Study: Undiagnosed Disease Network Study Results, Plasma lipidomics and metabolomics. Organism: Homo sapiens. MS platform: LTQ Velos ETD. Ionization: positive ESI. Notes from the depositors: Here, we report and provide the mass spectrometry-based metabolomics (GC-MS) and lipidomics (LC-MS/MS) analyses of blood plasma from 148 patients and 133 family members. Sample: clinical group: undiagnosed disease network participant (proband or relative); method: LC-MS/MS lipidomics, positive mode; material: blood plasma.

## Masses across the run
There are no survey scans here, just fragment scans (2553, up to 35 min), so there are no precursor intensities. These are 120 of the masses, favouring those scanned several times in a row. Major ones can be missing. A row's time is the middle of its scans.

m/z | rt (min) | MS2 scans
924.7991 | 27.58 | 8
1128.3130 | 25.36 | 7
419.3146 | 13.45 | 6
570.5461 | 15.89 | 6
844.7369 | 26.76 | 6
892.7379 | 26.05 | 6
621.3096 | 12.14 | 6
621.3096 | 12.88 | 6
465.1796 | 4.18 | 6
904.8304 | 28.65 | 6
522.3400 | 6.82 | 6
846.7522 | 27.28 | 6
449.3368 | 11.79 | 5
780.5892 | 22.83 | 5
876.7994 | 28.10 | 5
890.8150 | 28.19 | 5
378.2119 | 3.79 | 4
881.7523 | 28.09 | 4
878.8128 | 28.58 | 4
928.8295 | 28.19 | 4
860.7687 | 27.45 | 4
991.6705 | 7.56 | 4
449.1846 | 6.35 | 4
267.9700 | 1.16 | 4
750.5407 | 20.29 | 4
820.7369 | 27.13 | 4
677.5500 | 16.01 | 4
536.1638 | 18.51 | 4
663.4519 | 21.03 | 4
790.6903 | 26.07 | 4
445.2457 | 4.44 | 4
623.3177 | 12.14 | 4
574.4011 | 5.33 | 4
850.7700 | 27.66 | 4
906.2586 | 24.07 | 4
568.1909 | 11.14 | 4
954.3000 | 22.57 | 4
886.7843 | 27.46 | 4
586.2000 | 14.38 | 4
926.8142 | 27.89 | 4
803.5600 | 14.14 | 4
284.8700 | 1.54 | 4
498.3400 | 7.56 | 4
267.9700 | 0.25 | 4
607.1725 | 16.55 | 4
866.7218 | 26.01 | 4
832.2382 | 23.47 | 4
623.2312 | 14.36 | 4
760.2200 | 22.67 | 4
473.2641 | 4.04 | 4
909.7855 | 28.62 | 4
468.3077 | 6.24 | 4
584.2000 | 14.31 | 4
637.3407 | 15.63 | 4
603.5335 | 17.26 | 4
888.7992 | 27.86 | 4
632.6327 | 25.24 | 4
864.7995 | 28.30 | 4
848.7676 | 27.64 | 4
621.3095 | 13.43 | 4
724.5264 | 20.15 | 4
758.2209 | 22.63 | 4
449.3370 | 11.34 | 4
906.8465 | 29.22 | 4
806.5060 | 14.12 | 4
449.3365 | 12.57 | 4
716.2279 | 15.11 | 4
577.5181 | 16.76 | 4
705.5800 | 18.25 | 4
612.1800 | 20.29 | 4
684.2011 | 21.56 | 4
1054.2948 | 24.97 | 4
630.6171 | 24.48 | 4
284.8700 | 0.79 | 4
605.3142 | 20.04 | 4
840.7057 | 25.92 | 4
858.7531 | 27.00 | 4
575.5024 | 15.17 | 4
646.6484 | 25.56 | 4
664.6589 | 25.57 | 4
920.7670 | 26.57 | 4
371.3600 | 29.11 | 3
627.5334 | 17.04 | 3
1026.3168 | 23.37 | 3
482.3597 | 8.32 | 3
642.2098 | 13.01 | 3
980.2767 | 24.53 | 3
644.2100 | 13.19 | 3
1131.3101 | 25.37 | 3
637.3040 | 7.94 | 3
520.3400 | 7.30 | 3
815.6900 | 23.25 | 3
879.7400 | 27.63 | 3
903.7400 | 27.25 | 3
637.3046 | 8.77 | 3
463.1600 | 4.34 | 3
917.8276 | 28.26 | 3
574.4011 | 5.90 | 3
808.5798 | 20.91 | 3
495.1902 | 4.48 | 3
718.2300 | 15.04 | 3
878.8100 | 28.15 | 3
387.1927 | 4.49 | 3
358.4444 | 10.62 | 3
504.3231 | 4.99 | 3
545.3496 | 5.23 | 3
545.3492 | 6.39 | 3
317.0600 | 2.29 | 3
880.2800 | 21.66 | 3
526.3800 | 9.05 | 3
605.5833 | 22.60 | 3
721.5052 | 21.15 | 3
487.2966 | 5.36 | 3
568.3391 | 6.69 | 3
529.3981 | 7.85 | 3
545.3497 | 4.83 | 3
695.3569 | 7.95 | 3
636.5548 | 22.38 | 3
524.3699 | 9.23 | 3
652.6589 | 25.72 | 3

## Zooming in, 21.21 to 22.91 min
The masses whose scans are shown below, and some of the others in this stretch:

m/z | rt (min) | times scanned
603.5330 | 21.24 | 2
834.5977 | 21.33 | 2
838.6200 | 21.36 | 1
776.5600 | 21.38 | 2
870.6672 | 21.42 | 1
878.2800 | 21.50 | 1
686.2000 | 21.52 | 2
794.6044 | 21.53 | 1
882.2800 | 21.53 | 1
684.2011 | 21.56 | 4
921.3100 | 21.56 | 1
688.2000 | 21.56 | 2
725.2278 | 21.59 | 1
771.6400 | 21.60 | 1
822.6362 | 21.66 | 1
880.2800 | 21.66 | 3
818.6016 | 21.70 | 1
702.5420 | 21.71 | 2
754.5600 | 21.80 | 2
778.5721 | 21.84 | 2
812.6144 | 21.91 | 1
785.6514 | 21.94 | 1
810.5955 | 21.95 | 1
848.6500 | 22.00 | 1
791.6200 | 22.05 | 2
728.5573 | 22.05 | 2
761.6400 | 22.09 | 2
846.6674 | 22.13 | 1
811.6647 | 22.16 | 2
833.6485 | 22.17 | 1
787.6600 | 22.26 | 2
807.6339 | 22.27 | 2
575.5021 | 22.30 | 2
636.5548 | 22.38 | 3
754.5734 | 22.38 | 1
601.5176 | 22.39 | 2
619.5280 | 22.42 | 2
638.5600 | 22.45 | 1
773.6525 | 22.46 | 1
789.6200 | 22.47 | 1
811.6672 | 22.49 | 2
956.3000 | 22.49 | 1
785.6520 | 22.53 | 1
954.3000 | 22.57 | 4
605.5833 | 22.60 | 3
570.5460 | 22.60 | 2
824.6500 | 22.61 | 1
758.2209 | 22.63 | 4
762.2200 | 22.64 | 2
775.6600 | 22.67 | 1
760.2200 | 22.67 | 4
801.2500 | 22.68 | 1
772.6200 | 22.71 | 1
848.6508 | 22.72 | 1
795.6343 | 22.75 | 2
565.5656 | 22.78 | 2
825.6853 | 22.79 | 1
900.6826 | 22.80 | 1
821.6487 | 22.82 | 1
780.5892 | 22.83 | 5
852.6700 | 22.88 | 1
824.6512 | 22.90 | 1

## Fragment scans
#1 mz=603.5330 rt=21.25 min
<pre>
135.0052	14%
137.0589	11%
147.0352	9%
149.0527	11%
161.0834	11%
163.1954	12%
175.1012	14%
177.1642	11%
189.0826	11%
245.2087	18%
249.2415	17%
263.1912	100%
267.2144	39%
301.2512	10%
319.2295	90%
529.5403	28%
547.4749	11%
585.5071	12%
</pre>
Ion formula probably C39H71O4+. A better scan would help confirm this. Much of the strong signal is not assigned to this ion.

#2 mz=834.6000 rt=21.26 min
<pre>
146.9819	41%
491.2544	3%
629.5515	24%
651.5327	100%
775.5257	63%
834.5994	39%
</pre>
Ion formula probably C46H86NNaO8P+. Estimated probability 0.59. Likely class: Glycerophospholipids.
Fragment ions: 834.5994 C46H86NNaO8P+ (precursor); 775.5257 C43H77NaO8P+ loss of C3H9N; 629.5515 C41H73O4+; 146.9819 C2H5NaO4P+

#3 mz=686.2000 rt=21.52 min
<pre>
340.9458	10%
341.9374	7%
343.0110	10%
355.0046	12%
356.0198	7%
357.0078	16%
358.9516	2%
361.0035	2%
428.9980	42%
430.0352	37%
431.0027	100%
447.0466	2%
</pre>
Likely siloxane background ion. A better scan would help confirm this. Estimated probability 0.93.

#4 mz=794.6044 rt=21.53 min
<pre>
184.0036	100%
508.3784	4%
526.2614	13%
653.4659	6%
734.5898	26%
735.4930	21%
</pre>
Probably PC O-38:5, C46H84NO7P, as [M+H]+. Estimated probability 0.72.

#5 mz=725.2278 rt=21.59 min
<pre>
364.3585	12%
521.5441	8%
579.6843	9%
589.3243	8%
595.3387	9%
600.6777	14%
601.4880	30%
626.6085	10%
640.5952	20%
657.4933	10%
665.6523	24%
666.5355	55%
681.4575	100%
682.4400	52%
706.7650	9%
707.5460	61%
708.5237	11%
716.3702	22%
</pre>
Ion formula probably C33H41O18+. A better scan would help confirm this. Much of the strong signal is not assigned to this ion.

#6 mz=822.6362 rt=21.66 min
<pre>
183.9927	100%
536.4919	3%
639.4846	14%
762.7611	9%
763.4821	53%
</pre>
Ion formula probably C48H89NO7P+. A better scan would help confirm this. Estimated probability 0.79.
Fragment ions: 183.9927 C7H5O4P+•

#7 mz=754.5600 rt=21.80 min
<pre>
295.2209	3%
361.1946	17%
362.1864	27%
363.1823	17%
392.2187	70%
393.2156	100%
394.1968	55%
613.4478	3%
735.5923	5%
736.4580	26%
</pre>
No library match. Formula candidates: C46H76NO7+ 0.60. The first would be C46H75NO7 as [M+H]+.

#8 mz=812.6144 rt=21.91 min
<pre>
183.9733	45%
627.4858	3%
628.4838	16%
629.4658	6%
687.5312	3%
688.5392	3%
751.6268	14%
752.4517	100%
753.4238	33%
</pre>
Ion formula probably C46H87NO8P+. Much of the strong signal is not assigned to this ion.

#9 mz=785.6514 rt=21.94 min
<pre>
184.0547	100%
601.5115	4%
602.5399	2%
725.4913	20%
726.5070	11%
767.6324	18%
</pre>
Composition C45H90N2O6P+; not identified further. A better scan would help confirm this. Much of the strong signal is not assigned to this ion.

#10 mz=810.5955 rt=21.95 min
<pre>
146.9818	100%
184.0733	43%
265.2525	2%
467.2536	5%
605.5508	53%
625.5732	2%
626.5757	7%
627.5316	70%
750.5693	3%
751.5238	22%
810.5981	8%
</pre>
Composition C44H86NNaO8P+; not identified further. A better scan would help confirm this. Estimated probability 0.93.
Fragment ions: 810.5981 C44H86NNaO8P+ (precursor); 751.5238 C41H77NaO8P+ loss of C3H9N; 605.5508 C39H73O4+; 467.2536 C23H41NaO6P+; 146.9818 C2H5NaO4P+

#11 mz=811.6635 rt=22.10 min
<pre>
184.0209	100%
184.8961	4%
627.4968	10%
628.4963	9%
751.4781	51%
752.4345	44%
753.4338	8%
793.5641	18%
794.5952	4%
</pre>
Ion formula probably C47H92N2O6P+. A better scan would help confirm this. Much of the strong signal is not assigned to this ion.

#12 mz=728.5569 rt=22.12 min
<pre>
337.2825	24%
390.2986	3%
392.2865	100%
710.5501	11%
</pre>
Ion formula probably C41H79NO7P+. A better scan would help confirm this.

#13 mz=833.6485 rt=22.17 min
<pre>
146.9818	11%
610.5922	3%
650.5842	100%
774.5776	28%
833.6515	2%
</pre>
Probably SM 42:3;O2, C47H91N2O6P, as [M+Na]+. Estimated probability 0.82.
Fragment ions: 833.6515 C47H91N2NaO6P+ (precursor); 774.5776 C44H82NNaO6P+ loss of C3H9N; 146.9818 C2H5NaO4P+

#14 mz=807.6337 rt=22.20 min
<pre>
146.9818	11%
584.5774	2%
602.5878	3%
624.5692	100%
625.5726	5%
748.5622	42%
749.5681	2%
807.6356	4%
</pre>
A weak lead: SM 40:2;O2, C45H89N2O6P, [M+Na]+. Estimated probability 0.51.
Fragment ions: 807.6356 C45H89N2NaO6P+ (precursor); 748.5622 C42H80NNaO6P+ loss of C3H9N; 146.9818 C2H5NaO4P+

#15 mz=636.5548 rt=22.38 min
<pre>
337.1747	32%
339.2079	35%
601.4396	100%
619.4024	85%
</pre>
Ion formula probably C39H74NO5+. A better scan would help confirm this. Much of the strong signal is not assigned to this ion.

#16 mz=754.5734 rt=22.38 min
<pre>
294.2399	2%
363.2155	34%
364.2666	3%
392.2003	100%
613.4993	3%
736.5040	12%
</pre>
Ion formula probably C43H81NO7P+.

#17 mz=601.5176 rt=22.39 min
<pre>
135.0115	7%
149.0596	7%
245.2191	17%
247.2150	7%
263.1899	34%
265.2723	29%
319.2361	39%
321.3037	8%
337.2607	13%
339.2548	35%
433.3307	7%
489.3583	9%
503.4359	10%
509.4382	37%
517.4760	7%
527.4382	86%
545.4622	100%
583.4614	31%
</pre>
Ion formula probably C39H69O4+. A better scan would help confirm this. Much of the strong signal is not assigned to this ion.

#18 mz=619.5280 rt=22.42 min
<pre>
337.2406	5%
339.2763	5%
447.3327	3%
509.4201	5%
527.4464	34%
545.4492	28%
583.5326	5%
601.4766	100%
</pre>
Composition C39H71O5+; not identified further. A better scan would help confirm this. Much of the strong signal is not assigned to this ion.

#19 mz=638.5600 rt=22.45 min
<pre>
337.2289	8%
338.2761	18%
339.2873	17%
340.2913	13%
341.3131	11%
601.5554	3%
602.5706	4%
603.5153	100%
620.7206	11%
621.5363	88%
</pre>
Likely inorganic or metal-containing ion. Estimated probability 0.80.

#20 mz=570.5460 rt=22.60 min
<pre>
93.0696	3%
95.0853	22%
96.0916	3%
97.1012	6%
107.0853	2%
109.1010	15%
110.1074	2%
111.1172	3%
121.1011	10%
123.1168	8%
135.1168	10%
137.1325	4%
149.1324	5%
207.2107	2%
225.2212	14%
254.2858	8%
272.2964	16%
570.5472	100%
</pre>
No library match. No confident formula. Fragments with one fitting formula: 149.1324 C11H17+, 137.1325 C10H17+, 135.1168 C10H15+, 123.1168 C9H15+, 121.1011 C9H13+, 111.1172 C8H15+, 109.1010 C8H13+, 107.0853 C8H11+, 97.1012 C7H13+, 95.0853 C7H11+, 93.0696 C7H9+.

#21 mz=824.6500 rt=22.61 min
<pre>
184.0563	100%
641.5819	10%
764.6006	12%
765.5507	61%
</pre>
Ion formula probably C48H91NO7P+. A better scan would help confirm this.

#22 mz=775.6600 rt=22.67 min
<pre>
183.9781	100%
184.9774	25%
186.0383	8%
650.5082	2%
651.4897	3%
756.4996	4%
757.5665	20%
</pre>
Ion formula probably C44H90N2O6P+. The selected precursor is its M+2 isotope peak.

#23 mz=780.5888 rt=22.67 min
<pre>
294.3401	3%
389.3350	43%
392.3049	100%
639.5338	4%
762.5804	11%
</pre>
Probably PE 40:3, C45H84NO8P, as [M+H-H2O]+. Estimated probability 0.81.
Fragment ions: 762.5804 C45H81NO6P+ loss of H2O

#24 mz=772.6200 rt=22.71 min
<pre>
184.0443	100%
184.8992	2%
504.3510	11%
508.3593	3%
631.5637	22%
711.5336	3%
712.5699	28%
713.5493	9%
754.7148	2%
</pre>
Ion formula probably C44H87NO7P+. A better scan would help confirm this.

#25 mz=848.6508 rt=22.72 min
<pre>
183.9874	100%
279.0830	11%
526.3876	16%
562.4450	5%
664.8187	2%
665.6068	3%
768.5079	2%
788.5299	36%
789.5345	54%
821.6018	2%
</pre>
Ion formula probably C50H91NO7P+. A better scan would help confirm this.

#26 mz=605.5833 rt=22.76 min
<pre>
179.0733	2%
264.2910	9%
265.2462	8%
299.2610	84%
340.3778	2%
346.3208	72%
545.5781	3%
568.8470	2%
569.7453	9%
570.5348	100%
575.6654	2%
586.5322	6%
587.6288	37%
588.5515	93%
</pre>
Likely inorganic or metal-containing ion. A better scan would help confirm this. Estimated probability 0.78.

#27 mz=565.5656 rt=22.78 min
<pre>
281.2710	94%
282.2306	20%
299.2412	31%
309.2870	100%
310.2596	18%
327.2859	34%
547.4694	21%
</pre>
Composition C36H73N2O2+; not identified further. A better scan would help confirm this.

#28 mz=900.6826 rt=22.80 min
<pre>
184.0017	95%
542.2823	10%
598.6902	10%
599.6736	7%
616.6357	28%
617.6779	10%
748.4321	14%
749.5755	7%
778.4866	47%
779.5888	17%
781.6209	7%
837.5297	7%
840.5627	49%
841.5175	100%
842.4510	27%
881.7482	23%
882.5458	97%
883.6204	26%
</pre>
Ion formula probably C54H95NO7P+. A better scan would help confirm this. Much of the strong signal is not assigned to this ion.

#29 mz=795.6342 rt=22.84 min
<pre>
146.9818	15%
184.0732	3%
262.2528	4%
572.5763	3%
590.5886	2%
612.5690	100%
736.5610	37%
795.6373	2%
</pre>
Ion C44H89N2NaO6P+, likely [M+Na]+ of C44H89N2O6P; structure open. Estimated probability 0.76.
Fragment ions: 795.6373 C44H89N2NaO6P+ (precursor); 736.5610 C41H80NNaO6P+ loss of C3H9N; 262.2528 C18H32N+; 146.9818 C2H5NaO4P+

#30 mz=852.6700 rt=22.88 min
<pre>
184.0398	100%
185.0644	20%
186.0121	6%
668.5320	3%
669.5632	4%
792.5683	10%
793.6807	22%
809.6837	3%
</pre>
A weak lead: PC O-42:5, C50H92NO7P, [M+H]+. The selected precursor is its M+2 isotope peak. Estimated probability 0.53.

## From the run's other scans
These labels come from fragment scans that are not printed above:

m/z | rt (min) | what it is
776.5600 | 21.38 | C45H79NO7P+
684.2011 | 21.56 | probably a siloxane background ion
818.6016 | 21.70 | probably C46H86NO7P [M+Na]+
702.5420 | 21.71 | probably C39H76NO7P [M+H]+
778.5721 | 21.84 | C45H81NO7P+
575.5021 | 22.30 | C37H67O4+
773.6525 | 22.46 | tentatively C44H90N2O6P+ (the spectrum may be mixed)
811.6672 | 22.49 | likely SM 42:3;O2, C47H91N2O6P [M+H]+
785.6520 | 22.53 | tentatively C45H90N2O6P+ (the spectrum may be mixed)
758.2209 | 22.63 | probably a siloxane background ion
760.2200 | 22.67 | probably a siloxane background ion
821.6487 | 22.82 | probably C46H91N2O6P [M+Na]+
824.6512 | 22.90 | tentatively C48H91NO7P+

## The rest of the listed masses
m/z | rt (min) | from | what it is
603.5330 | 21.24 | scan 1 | tentatively C39H71O4+ (the spectrum may be mixed)
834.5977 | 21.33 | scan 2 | tentatively C46H86NNaO8P+
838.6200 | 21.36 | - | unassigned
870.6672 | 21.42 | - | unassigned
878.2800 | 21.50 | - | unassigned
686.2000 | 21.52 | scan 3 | probably a siloxane background ion
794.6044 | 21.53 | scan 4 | likely PC O-38:5, C46H84NO7P [M+H]+
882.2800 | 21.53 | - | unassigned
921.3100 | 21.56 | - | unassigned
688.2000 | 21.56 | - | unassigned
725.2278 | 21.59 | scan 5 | tentatively C33H41O18+ (the spectrum may be mixed)
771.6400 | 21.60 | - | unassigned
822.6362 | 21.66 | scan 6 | tentatively C48H89NO7P+
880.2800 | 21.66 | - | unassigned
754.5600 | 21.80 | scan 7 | unassigned
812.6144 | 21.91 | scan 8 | tentatively C46H87NO8P+ (the spectrum may be mixed)
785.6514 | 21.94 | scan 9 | probably C45H90N2O6P+ (the spectrum may be mixed)
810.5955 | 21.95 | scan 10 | probably C44H86NNaO8P+
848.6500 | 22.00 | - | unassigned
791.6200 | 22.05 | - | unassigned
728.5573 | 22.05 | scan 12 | tentatively C41H79NO7P+
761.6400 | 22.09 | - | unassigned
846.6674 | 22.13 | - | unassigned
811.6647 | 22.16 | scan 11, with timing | probably [M+H]+ of the molecule that gives 833.6485 (likely SM 42:3;O2)
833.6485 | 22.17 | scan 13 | likely SM 42:3;O2, C47H91N2O6P [M+Na]+
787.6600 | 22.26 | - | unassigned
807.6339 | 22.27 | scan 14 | tentatively SM 40:2;O2, C45H89N2O6P [M+Na]+
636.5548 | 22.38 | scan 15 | tentatively C39H74NO5+ (the spectrum may be mixed)
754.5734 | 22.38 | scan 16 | tentatively C43H81NO7P+
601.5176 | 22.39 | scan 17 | tentatively C39H69O4+ (the spectrum may be mixed)
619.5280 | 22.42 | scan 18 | probably C39H71O5+ (the spectrum may be mixed)
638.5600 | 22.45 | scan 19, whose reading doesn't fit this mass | unassigned
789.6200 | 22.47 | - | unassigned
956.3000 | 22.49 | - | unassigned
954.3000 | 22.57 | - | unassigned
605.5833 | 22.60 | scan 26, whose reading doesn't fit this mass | unassigned
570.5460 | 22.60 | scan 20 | unassigned
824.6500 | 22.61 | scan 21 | tentatively C48H91NO7P+
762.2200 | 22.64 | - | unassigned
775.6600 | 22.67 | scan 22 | perhaps an isotope peak of C44H90N2O6P+
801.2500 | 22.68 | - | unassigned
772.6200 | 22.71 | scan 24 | tentatively C44H87NO7P+
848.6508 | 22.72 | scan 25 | tentatively C50H91NO7P+
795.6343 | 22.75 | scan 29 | probably C44H89N2O6P [M+Na]+
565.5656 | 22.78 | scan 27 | probably C36H73N2O2+
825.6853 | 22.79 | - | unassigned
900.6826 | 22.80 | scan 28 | tentatively C54H95NO7P+ (the spectrum may be mixed)
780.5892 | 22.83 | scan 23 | likely PE 40:3, C45H84NO8P [M+H-H2O]+
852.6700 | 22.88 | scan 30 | perhaps an isotope peak of C50H93NO7P+

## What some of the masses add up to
- At 22.17 min, 2 masses probably come from one molecule, likely SM 42:3;O2 (C47H91N2O6P): 833.6485 [M+Na]+ and 811.6647 [M+H]+.